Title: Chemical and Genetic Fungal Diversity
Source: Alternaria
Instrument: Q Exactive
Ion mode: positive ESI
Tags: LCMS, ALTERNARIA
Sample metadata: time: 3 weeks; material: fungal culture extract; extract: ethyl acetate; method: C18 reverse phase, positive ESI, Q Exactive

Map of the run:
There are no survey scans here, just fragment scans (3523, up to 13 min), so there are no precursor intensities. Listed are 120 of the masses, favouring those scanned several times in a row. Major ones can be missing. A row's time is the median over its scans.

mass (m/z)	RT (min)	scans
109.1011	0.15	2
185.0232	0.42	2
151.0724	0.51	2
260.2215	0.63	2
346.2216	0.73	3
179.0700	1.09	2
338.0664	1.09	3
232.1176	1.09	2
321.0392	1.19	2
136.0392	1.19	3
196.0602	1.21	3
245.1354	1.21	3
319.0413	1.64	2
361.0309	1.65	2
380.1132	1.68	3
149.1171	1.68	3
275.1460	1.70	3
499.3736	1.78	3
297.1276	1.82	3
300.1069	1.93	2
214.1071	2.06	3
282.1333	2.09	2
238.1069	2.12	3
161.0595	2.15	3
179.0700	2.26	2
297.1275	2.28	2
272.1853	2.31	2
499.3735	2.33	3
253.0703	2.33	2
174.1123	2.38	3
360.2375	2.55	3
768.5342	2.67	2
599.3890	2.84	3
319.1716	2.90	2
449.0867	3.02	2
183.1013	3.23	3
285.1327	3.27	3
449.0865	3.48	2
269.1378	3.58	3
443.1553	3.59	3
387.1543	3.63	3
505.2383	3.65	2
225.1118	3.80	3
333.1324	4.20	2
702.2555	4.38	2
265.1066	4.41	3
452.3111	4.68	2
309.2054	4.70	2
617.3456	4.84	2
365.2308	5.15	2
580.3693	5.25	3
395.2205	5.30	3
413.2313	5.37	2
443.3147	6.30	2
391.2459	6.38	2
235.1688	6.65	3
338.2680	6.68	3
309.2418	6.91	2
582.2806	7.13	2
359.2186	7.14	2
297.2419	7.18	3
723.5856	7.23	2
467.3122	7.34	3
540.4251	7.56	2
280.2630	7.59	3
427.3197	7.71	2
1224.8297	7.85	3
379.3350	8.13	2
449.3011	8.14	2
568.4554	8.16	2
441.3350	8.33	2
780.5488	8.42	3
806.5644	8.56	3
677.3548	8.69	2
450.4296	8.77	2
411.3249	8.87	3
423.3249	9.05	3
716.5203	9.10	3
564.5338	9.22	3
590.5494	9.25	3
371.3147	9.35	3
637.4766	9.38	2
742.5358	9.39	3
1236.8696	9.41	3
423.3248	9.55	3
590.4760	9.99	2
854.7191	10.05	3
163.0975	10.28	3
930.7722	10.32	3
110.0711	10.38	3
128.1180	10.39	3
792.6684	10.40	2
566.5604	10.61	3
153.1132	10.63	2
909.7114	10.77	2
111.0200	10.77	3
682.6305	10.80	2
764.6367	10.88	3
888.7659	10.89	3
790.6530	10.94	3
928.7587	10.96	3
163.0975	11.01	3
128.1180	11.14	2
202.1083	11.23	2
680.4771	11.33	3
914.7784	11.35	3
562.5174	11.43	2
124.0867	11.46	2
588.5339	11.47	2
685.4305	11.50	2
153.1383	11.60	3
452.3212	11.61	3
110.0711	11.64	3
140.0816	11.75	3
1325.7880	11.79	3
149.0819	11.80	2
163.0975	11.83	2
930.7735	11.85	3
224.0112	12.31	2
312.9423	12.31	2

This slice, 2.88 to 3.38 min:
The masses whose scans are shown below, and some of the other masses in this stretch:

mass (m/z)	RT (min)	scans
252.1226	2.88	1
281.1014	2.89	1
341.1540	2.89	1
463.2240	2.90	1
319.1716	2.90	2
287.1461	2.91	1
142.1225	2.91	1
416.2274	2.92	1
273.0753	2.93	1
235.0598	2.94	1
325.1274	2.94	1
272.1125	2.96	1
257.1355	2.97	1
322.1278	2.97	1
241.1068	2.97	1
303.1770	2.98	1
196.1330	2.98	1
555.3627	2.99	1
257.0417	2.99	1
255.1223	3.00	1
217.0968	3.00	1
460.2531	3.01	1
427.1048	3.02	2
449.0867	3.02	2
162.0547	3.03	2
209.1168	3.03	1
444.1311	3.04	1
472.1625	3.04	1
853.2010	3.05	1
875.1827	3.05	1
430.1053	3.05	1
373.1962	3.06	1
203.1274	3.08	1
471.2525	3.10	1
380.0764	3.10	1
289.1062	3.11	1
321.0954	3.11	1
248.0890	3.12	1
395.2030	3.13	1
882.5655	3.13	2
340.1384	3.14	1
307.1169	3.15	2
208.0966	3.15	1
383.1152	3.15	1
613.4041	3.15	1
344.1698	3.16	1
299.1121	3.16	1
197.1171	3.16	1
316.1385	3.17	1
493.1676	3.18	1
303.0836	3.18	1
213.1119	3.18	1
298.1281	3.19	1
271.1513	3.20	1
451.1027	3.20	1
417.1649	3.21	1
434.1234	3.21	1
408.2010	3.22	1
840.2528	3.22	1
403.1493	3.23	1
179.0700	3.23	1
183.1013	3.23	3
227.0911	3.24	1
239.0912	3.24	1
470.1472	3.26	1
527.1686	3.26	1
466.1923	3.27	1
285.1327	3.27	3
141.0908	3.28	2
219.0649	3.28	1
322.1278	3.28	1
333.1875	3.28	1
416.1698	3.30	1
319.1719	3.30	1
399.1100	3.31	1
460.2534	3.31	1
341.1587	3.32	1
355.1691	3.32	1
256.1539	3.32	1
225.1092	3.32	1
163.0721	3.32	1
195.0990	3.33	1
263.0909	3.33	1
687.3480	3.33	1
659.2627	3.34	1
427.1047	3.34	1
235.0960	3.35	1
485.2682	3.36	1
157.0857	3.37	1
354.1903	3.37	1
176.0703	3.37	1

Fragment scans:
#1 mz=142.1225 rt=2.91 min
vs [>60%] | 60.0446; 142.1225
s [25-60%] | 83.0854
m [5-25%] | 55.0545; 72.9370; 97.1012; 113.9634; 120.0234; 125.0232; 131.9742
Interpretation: Likely formula C8H15NO ([M+H]+, ion C8H16NO+). (p = 0.91).
Peak assignments: 55.0545: C4H7+; 60.0446: C2H6NO+; 83.0854: C6H11+; 97.1012: C7H13+; 142.1225: precursor
Candidates for C8H15NO [M+H]+, with the chance of each: N-Cyclohexylacetamide, CC(=O)NC1CCCCC1: 0.47; other: 0.53

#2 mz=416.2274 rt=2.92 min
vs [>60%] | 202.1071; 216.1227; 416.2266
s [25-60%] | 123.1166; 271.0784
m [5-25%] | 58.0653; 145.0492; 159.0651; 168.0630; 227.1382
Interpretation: Likely formula C20H33NO8 ([M+H]+, ion C20H34NO8+). (p = 0.91).
Peak assignments: 58.0653: C3H8N+; 123.1166: C9H15+; 145.0492: C6H9O4+; 159.0651: C7H11O4+; 202.1071: C9H16NO4+; 216.1227: C10H18NO4+; 416.2266: precursor

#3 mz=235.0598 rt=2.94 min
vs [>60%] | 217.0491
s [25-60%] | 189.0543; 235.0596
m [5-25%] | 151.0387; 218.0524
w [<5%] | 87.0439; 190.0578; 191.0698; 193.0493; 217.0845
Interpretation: Likely formula C12H10O5 ([M+H]+, ion C12H11O5+). (p = 0.94).
Peak assignments: 151.0387: C8H7O3+; 189.0543: C11H9O3+; 217.0491: C12H9O4+; 235.0596: precursor
Candidates for C12H10O5 [M+H]+, with the chance of each: Cc1cc(=O)c2c(CC(=O)O)cc(O)cc2o1: 0.12; Anhydrobrazilic Acid, COc1ccc2c(=O)c(CC(=O)O)coc2c1: 0.08; 6-acetyl-5,7-dihydroxy-2-methylchromen-4-one, CC(=O)c1c(O)cc2oc(C)cc(=O)c2c1O: 0.04; other: 0.76

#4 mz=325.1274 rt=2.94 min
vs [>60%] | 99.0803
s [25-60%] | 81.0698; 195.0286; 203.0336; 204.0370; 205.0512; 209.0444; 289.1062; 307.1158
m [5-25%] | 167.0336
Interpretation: Likely formula C16H20O7 ([M+H]+, ion C16H21O7+). (p = 0.98).
Peak assignments: 81.0698: C6H9+; 99.0803: C6H11O+; 167.0336: C8H7O4+; 195.0286: C9H7O5+; 209.0444: C10H9O5+; 289.1062: C16H17O5+

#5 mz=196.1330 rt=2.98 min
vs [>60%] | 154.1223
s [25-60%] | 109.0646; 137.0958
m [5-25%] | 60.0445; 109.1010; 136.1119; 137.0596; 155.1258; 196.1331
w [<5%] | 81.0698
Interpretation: Composition C11H18NO2+; not identified further. (p = 1.00).
Peak assignments: 60.0445: C2H6NO+; 81.0698: C6H9+; 109.0646: C7H9O+; 109.1010: C8H13+; 136.1119: C9H14N+; 137.0596: C8H9O2+; 137.0958: C9H13O+; 154.1223: C9H16NO+; 196.1331: precursor

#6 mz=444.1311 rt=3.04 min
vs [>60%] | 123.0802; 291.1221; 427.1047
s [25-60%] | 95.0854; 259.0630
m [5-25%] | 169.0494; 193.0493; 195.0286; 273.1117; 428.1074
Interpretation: Likely formula C19H22O9S ([M+NH4]+, ion C19H26NO9S+). (p = 0.99). Class: Macrolides and analogues.
Peak assignments: 95.0854: C7H11+; 123.0802: C8H11O+; 169.0494: C8H9O4+; 193.0493: C10H9O4+; 195.0286: C9H7O5+; 259.0630: C11H15O5S+; 273.1117: C16H17O4+; 291.1221: C16H19O5+; 427.1047: C19H23O9S+

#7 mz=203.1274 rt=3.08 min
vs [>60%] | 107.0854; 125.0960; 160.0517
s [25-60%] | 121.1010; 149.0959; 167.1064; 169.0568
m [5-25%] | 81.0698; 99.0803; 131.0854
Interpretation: Likely formula C10H18O4 ([M+H]+, ion C10H19O4+). (p = 0.89).
Peak assignments: 81.0698: C6H9+; 99.0803: C6H11O+; 107.0854: C8H11+; 121.1010: C9H13+; 125.0960: C8H13O+; 131.0854: C10H11+; 149.0959: C10H13O+; 167.1064: C10H15O2+

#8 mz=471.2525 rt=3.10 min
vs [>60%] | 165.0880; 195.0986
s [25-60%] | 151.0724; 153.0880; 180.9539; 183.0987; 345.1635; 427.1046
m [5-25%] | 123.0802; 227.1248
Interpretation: Low-mass fragments fit 123.0802 C8H11O+. No confident formula. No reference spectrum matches.

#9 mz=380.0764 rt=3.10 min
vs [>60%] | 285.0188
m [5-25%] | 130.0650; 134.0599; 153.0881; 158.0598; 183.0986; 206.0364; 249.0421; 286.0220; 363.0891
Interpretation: Likely formula C14H16Cl2N2O5 ([M+NH4]+, ion C14H20Cl2N3O5+). (p = 0.75).
Peak assignments: 130.0650: C9H8N+; 134.0599: C8H8NO+; 158.0598: C10H8NO+; 206.0364: C11H9ClNO+; 249.0421: C12H10ClN2O2+; 285.0188: C12H11Cl2N2O2+
Candidates for C14H16Cl2N2O5 [M+NH4]+, with the chance of each: CC(=O)OCC(NC(=O)C(Cl)Cl)C(O)c1ccc(C(N)=O)cc1 (in silico): 0.13; CC(=O)OCC(NC(=O)C(Cl)Cl)C(O)c1ccc(NC=O)cc1 (in silico): 0.03; other: 0.84

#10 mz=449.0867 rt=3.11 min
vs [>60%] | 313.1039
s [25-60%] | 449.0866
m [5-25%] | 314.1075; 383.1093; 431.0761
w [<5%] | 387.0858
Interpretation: Elutes with scan 6, and together they fit one molecule, C19H22O9S, as [M+NH4]+ there and [M+Na]+ here. [M+Na]+ of C19H22O9S; best candidate, uncertain: Cyclosulfoxicurvularin, CC1CCCC2C(C(=O)c3c(O)cc(O)cc3CC(=O)O1)C(O)(C(=O)O)C[S+]2[O-]. (p = 0.68).
Peak assignments: 313.1039: C16H18NaO5+; 383.1093: C19H20NaO7+; 431.0761: C19H20NaO8S+; 449.0866: precursor
Candidates for C19H22O9S [M+Na]+, with the chance of each: Cyclosulfoxicurvularin, CC1CCCC2C(C(=O)c3c(O)cc(O)cc3CC(=O)O1)C(O)(C(=O)O)C[S+]2[O-]: 0.68; CC1CCCC(S(=O)CC(=O)C(=O)O)CC(=O)c2c(O)cc(O)cc2CC(=O)O1 (in silico): 0.03; other: 0.29

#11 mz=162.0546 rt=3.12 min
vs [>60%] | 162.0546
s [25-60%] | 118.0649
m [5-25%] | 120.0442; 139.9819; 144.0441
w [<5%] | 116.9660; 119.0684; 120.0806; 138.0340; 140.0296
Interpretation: Composition C9H8NO2+; not identified further. (p = 1.00). Class: Indoles and derivatives.
Peak assignments: 118.0649: C8H8N+; 120.0442: C7H6NO+; 144.0441: C9H6NO+; 162.0546: precursor

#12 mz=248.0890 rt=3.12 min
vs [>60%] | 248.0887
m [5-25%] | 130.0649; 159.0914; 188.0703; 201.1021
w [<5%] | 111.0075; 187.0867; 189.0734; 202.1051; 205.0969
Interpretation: Ion formula probably C11H15NNaO4+. A better scan would help confirm this.

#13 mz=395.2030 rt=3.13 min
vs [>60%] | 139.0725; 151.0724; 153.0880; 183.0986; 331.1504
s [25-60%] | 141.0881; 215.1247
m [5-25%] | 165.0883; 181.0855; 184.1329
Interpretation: Ion formula probably C19H32NaO7+. The call may need more than this one scan. (p = 0.65).
Peak assignments: 139.0725: C6H12NaO2+; 141.0881: C6H14NaO2+; 151.0724: C7H12NaO2+; 153.0880: C7H14NaO2+; 165.0883: C8H14NaO2+; 181.0855: C10H13O3+; 183.0986: C8H16NaO3+; 215.1247: C9H20NaO4+

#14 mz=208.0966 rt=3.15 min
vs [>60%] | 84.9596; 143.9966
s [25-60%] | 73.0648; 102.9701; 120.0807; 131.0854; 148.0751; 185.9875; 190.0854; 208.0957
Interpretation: Composition C11H14NO3+; not identified further. (p = 0.99).
Peak assignments: 73.0648: C4H9O+; 120.0807: C8H10N+; 131.0854: C10H11+; 148.0751: C9H10NO+; 190.0854: C11H12NO2+; 208.0957: precursor

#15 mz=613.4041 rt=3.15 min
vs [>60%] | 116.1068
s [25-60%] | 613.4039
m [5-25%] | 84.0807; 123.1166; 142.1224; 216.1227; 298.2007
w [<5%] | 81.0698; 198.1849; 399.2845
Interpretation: Likely formula C32H56N2O9 ([M+H]+, ion C32H57N2O9+). (p = 0.78).
Peak assignments: 81.0698: C6H9+; 84.0807: C5H10N+; 116.1068: C6H14NO+; 123.1166: C9H15+; 142.1224: C8H16NO+; 216.1227: C10H18NO4+; 298.2007: C16H28NO4+; 613.4039: precursor

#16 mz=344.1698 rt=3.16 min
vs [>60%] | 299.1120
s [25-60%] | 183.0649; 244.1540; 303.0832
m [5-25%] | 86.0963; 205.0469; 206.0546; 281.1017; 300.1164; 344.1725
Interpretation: Ion formula probably C16H26NO7+. This ion alone may not settle the call. (p = 0.70).
Peak assignments: 86.0963: C5H12N+; 183.0649: C9H11O4+; 244.1540: C12H22NO4+; 281.1017: C14H17O6+; 299.1120: C14H19O7+; 344.1725: precursor

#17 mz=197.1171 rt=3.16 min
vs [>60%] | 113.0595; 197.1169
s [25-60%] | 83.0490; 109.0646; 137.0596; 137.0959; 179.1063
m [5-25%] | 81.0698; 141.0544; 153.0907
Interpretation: Likely formula C11H16O3 ([M+H]+, ion C11H17O3+). (p = 0.74).
Peak assignments: 81.0698: C6H9+; 83.0490: C5H7O+; 109.0646: C7H9O+; 113.0595: C6H9O2+; 137.0596: C8H9O2+; 137.0959: C9H13O+; 141.0544: C7H9O3+; 153.0907: C9H13O2+; 179.1063: C11H15O2+; 197.1169: precursor

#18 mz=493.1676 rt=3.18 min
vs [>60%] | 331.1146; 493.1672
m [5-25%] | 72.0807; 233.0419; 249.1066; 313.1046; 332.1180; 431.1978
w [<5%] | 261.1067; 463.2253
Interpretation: Likely formula C22H30O11 ([M+Na]+, ion C22H30NaO11+). (p = 0.99).
Peak assignments: 233.0419: C10H10NaO5+; 313.1046: C16H18NaO5+; 331.1146: C16H20NaO6+; 493.1672: precursor

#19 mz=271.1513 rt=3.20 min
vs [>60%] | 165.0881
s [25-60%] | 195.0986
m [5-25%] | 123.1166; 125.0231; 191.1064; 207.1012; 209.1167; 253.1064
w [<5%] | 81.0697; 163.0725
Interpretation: Ion formula probably C12H24NaO5+. This ion alone may not settle the call. (p = 0.81).
Peak assignments: 123.1166: C9H15+; 165.0881: C8H14NaO2+; 195.0986: C9H16NaO3+

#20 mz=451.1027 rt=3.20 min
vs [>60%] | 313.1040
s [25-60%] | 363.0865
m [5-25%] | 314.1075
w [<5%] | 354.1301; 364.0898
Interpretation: Likely formula C19H24O9S ([M+Na]+, ion C19H24NaO9S+). (p = 0.91). Class: Macrolides and analogues. This ion alone may not settle the call.
Peak assignments: 313.1040: C16H18NaO5+; 363.0865: C16H20NaO6S+

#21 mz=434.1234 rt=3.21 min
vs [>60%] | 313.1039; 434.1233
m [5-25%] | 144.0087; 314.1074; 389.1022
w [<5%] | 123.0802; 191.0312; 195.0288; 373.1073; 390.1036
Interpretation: Likely formula C19H25NO7S ([M+Na]+, ion C19H25NNaO7S+). (p = 0.99). Class: Macrolides and analogues.
Peak assignments: 313.1039: C16H18NaO5+; 373.1073: C18H22NaO5S+; 389.1022: C18H22NaO6S+; 434.1233: precursor
Candidates for C19H25NO7S [M+Na]+, with the chance of each: CC1CCCC(SCC(N)C(=O)O)CC(=O)c2c(O)cc(O)cc2CC(=O)O1 (in silico): 0.20; other: 0.80

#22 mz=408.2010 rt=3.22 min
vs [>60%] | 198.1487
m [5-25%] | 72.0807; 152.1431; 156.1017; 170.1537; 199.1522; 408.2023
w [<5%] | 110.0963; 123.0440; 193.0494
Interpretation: Ion formula probably C21H30NO7+. (p = 0.61).
Peak assignments: 72.0807: C4H10N+; 110.0963: C7H12N+; 123.0440: C7H7O2+; 152.1431: C10H18N+; 156.1017: C8H14NO2+; 170.1537: C10H20NO+; 193.0494: C10H9O4+; 198.1487: C11H20NO2+; 408.2023: precursor

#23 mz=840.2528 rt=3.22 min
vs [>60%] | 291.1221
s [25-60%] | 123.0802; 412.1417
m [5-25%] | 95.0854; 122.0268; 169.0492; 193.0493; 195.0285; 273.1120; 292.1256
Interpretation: Low-mass fragments fit 169.0492 C8H9O4+, 123.0802 C8H11O+, 95.0854 C7H11+. No confident formula. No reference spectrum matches.

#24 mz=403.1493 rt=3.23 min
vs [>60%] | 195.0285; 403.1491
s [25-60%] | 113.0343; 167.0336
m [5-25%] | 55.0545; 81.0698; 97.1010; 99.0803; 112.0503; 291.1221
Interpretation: Likely formula C20H22N2O7 ([M+H]+, ion C20H23N2O7+). (p = 0.93).
Peak assignments: 55.0545: C4H7+; 81.0698: C6H9+; 97.1010: C7H13+; 99.0803: C6H11O+; 113.0343: C4H5N2O2+; 167.0336: C8H7O4+; 195.0285: C9H7O5+; 291.1221: C16H19O5+; 403.1491: precursor

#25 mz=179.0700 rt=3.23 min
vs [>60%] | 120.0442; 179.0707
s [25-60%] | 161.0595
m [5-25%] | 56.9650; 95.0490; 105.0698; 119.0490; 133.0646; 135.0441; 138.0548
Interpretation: Likely formula C10H10O3 ([M+H]+, ion C10H11O3+). (p = 0.86).
Peak assignments: 95.0490: C6H7O+; 105.0698: C8H9+; 119.0490: C8H7O+; 133.0646: C9H9O+; 135.0441: C8H7O2+; 161.0595: C10H9O2+; 179.0707: precursor

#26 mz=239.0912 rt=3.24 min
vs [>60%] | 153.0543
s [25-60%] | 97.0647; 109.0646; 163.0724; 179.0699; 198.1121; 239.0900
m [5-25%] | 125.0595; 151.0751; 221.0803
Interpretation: Likely formula C12H14O5 ([M+H]+, ion C12H15O5+). (p = 0.82).
Peak assignments: 97.0647: C6H9O+; 109.0646: C7H9O+; 125.0595: C7H9O2+; 151.0751: C9H11O2+; 153.0543: C8H9O3+; 179.0699: C10H11O3+; 221.0803: C12H13O4+; 239.0900: precursor

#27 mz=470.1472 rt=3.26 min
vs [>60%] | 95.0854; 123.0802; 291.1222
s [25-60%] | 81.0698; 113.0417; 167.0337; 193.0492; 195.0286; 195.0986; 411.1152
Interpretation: Likely formula C21H27NO9S ([M+H]+, ion C21H28NO9S+). (p = 0.98).
Peak assignments: 81.0698: C6H9+; 95.0854: C7H11+; 113.0417: C6H9S+; 123.0802: C8H11O+; 167.0337: C8H7O4+; 193.0492: C10H9O4+; 195.0286: C9H7O5+; 291.1222: C16H19O5+
Candidates for C21H27NO9S [M+H]+, with the chance of each: CC(=O)NC(CS(=O)C1CCCC(C)OC(=O)Cc2cc(O)cc(O)c2C(=O)C1)C(=O)O (in silico): 0.21; other: 0.79

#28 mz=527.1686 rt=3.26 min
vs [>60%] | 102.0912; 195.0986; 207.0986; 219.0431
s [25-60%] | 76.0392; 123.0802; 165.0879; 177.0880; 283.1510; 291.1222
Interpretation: Low-mass fragments fit 123.0802 C8H11O+, 102.0912 C5H12NO+, 76.0392 C2H6NO2+. No confident formula. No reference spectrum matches.

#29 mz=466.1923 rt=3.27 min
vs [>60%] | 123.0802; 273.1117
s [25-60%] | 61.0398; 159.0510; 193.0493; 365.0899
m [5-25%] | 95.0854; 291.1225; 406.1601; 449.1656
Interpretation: Ion formula probably C20H28N5O8+. (p = 0.76).
Peak assignments: 95.0854: C7H11+; 123.0802: C8H11O+; 159.0510: C4H7N4O3+; 193.0493: C10H9O4+; 273.1117: C16H17O4+; 291.1225: C16H19O5+; 406.1601: C19H24N3O7+; 449.1656: C20H25N4O8+

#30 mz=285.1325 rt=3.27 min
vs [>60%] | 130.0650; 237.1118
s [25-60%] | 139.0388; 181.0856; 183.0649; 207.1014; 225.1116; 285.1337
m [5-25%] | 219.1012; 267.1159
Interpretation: Likely formula C14H20O6 ([M+H]+, ion C14H21O6+). (p = 0.99).
Peak assignments: 139.0388: C7H7O3+; 181.0856: C10H13O3+; 183.0649: C9H11O4+; 207.1014: C12H15O3+; 219.1012: C13H15O3+; 225.1116: C12H17O4+; 237.1118: C13H17O4+; 285.1337: precursor

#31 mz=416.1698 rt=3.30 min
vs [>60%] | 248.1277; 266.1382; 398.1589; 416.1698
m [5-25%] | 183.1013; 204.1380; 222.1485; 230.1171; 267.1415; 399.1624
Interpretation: Likely formula C22H25NO7 ([M+H]+, ion C22H26NO7+). (p = 0.93).
Peak assignments: 183.1013: C10H15O3+; 204.1380: C13H18NO+; 222.1485: C13H20NO2+; 230.1171: C14H16NO2+; 248.1277: C14H18NO3+; 266.1382: C14H20NO4+; 398.1589: C22H24NO6+; 416.1698: precursor

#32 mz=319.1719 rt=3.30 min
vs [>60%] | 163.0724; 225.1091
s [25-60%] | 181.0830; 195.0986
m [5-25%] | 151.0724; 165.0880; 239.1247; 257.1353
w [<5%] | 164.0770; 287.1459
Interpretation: [M+H]+ of C11H22N6O5; a weak lead is COCN(CO)c1nc(NCO)nc(N(COC)COC)n1 or something close to it. (p = 0.52).
Peak assignments: 163.0724: C6H7N6+; 165.0880: C6H9N6+; 225.1091: C8H13N6O2+; 239.1247: C9H15N6O2+; 257.1353: C9H17N6O3+
Candidates for C11H22N6O5 [M+H]+, with the chance of each: COCN(CO)c1nc(NCO)nc(N(COC)COC)n1: 0.30; COCNc1nc(N(CO)COC)nc(N(CO)COC)n1: 0.24; other: 0.46

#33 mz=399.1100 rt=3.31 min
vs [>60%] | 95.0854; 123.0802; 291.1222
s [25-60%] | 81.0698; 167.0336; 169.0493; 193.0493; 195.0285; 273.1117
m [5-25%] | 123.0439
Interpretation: Likely formula C18H22O8S ([M+H]+, ion C18H23O8S+). (p = 0.97). Class: Macrolides and analogues.
Peak assignments: 81.0698: C6H9+; 95.0854: C7H11+; 123.0439: C7H7O2+; 123.0802: C8H11O+; 167.0336: C8H7O4+; 169.0493: C8H9O4+; 193.0493: C10H9O4+; 195.0285: C9H7O5+; 273.1117: C16H17O4+; 291.1222: C16H19O5+
Candidates for C18H22O8S [M+H]+, with the chance of each: CC1CCCC(S(=O)CC(=O)O)CC(=O)c2c(O)cc(O)cc2CC(=O)O1 (in silico): 0.11; CC1CCCC(SC(O)C(=O)O)CC(=O)c2c(O)cc(O)cc2CC(=O)O1 (in silico): 0.04; other: 0.85

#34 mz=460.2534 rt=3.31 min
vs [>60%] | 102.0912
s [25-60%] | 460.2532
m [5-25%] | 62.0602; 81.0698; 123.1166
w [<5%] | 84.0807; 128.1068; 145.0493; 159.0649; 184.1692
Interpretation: Ion formula probably C22H38NO9+. A better scan would help confirm this. (p = 0.75).
Peak assignments: 62.0602: C2H8NO+; 81.0698: C6H9+; 102.0912: C5H12NO+; 123.1166: C9H15+; 128.1068: C7H14NO+; 159.0649: C7H11O4+; 460.2532: precursor

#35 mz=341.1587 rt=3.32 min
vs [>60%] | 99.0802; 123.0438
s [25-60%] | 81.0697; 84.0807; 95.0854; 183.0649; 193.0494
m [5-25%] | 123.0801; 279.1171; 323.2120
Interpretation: Low-mass fragments fit 123.0801 C8H11O+, 123.0438 C7H7O2+, 99.0802 C6H11O+, 95.0854 C7H11+, 84.0807 C5H10N+, 81.0697 C6H9+. No confident formula. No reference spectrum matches.

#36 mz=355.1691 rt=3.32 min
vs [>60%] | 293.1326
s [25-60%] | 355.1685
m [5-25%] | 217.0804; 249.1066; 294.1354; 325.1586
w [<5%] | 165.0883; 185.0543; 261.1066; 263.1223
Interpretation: Ion formula probably C12H24N6NaO5+. (p = 0.67).
Peak assignments: 249.1066: C8H14N6NaO2+; 263.1223: C9H16N6NaO2+; 293.1326: C10H18N6NaO3+; 325.1586: C11H22N6NaO4+; 355.1685: precursor
Candidates for C12H24N6O5 [M+Na]+, with the chance of each: COCN(COC)c1nc(NCO)nc(N(COC)COC)n1: 0.20; COCNc1nc(N(CO)COC)nc(N(COC)COC)n1: 0.15; other: 0.65

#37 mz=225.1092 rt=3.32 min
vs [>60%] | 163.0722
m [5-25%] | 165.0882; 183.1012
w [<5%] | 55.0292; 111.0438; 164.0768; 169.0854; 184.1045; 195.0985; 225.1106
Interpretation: Precursor loses C2H4O2 to 165.0882. Formula candidates: C10H18NaO4+ 0.21. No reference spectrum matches.

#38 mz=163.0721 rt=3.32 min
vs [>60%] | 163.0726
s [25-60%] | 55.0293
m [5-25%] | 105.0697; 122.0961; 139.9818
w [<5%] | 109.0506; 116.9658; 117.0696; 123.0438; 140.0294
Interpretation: Low-mass fragments fit 109.0506 C4H5N4+, 55.0293 C2H3N2+. No confident formula. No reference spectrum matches.

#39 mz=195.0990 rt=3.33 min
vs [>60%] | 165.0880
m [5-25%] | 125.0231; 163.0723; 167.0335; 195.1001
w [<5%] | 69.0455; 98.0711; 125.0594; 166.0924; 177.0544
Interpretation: Precursor loses CH2O to 165.0880. No confident formula. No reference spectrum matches.

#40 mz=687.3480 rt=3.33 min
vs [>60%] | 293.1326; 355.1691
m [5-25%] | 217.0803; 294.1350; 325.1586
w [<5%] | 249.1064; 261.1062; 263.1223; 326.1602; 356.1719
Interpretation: Ion formula probably C24H48N12NaO10+. This ion alone may not settle the call. (p = 0.60).
Peak assignments: 217.0803: C7H10N6NaO+; 263.1223: C9H16N6NaO2+; 355.1691: C12H24N6NaO5+

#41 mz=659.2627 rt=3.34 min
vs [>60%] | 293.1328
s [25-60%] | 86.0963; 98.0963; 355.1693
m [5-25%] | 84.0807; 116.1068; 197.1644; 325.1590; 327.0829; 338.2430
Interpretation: Low-mass fragments fit 116.1068 C6H14NO+, 98.0963 C6H12N+, 86.0963 C5H12N+, 84.0807 C5H10N+. No confident formula. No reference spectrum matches.

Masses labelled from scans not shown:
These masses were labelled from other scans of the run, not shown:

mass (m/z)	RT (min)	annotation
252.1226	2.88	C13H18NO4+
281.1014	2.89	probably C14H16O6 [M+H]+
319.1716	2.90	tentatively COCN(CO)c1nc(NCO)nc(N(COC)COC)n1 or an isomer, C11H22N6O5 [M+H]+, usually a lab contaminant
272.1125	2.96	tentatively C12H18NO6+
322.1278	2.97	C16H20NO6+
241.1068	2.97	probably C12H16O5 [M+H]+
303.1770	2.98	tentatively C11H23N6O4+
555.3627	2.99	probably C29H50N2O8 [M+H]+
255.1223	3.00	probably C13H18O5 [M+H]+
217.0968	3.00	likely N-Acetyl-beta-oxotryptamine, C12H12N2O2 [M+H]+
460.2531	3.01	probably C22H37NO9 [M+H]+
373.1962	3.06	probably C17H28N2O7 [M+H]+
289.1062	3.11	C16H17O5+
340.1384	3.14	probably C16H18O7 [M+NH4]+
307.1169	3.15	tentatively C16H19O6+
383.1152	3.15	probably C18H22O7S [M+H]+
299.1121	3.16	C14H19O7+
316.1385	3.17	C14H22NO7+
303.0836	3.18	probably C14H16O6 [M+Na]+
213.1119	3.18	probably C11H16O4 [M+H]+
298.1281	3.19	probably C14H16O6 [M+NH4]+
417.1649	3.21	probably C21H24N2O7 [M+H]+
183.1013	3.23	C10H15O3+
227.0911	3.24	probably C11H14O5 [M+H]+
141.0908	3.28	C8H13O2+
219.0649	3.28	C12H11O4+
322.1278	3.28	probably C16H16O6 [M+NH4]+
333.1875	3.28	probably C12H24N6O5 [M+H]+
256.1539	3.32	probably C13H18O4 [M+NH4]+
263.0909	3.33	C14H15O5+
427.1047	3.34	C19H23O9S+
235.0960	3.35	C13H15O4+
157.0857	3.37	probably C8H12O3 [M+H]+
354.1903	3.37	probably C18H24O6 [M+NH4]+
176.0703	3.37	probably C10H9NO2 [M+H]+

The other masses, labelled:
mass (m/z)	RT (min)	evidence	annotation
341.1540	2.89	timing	probably [M+Na]+ of the molecule that gives 319.1716 (tentatively COCN(CO)c1nc(NCO)nc(N(COC)COC)n1 or an isomer), usually a lab contaminant
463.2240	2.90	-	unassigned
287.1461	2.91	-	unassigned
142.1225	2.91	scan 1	probably C8H15NO [M+H]+
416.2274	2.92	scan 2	probably C20H33NO8 [M+H]+
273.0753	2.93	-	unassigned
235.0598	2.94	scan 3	probably C12H10O5 [M+H]+
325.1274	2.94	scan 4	probably C16H20O7 [M+H]+
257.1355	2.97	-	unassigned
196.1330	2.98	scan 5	C11H18NO2+
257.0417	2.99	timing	probably [M+Na]+ of the molecule that gives 235.0598 (C12H10O5)
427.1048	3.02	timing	probably [M+H]+ of the molecule that gives 449.0867 (tentatively Cyclosulfoxicurvularin)
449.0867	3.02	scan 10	tentatively Cyclosulfoxicurvularin, C19H22O9S [M+Na]+
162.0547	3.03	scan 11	C9H8NO2+
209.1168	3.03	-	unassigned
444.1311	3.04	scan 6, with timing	probably [M+NH4]+ of the molecule that gives 449.0867 (tentatively Cyclosulfoxicurvularin)
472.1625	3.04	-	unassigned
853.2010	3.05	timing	probably [2M+H]+ of the molecule that gives 449.0867 (tentatively Cyclosulfoxicurvularin)
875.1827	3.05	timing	probably [2M+Na]+ of the molecule that gives 449.0867 (tentatively Cyclosulfoxicurvularin)
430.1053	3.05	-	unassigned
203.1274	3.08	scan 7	probably C10H18O4 [M+H]+
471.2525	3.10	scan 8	unassigned
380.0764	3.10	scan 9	probably C14H16Cl2N2O5 [M+NH4]+
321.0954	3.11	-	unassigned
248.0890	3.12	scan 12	tentatively C11H15NNaO4+
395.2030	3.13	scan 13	tentatively C19H32NaO7+
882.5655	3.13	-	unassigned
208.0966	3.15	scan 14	C11H14NO3+
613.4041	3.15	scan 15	probably C32H56N2O9 [M+H]+
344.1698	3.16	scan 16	tentatively C16H26NO7+
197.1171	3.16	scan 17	probably C11H16O3 [M+H]+
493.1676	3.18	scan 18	probably C22H30O11 [M+Na]+
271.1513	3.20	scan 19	tentatively C12H24NaO5+
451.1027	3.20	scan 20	probably C19H24O9S [M+Na]+
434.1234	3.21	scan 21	probably C19H25NO7S [M+Na]+
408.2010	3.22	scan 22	tentatively C21H30NO7+
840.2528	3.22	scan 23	unassigned
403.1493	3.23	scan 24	probably C20H22N2O7 [M+H]+
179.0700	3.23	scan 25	probably C10H10O3 [M+H]+
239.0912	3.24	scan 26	probably C12H14O5 [M+H]+
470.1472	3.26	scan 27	probably C21H27NO9S [M+H]+
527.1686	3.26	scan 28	unassigned
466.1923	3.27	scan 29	tentatively C20H28N5O8+
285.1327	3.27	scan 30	probably C14H20O6 [M+H]+
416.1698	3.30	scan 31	probably C22H25NO7 [M+H]+
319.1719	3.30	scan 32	tentatively COCN(CO)c1nc(NCO)nc(N(COC)COC)n1 or an isomer, C11H22N6O5 [M+H]+, usually a lab contaminant
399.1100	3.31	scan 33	probably C18H22O8S [M+H]+
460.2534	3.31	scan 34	tentatively C22H38NO9+
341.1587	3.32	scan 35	unassigned
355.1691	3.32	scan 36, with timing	probably [M+Na]+ of the molecule that gives 333.1875 (C12H24N6O5)
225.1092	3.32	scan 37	unassigned
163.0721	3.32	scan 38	unassigned
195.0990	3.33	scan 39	unassigned
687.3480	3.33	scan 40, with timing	probably [2M+Na]+ of the molecule that gives 333.1875 (C12H24N6O5)
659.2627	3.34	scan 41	unassigned
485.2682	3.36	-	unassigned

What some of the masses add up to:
- At 2.90 min, 2 masses probably come from one molecule, tentatively COCN(CO)c1nc(NCO)nc(N(COC)COC)n1 or an isomer (C11H22N6O5), usually a lab contaminant: 319.1716 [M+H]+ and 341.1540 [M+Na]+.
- At 2.94 min, 2 masses probably come from one molecule, C12H10O5: 235.0598 [M+H]+ and 257.0417 [M+Na]+.
- At 3.02 min, 5 masses probably come from one molecule, tentatively Cyclosulfoxicurvularin (C19H22O9S): 449.0867 [M+Na]+, 427.1048 [M+H]+, 444.1311 [M+NH4]+, 853.2010 [2M+H]+ and 875.1827 [2M+Na]+.
- At 3.28 min, 3 masses probably come from one molecule, C12H24N6O5: 333.1875 [M+H]+, 355.1691 [M+Na]+ and 687.3480 [2M+Na]+.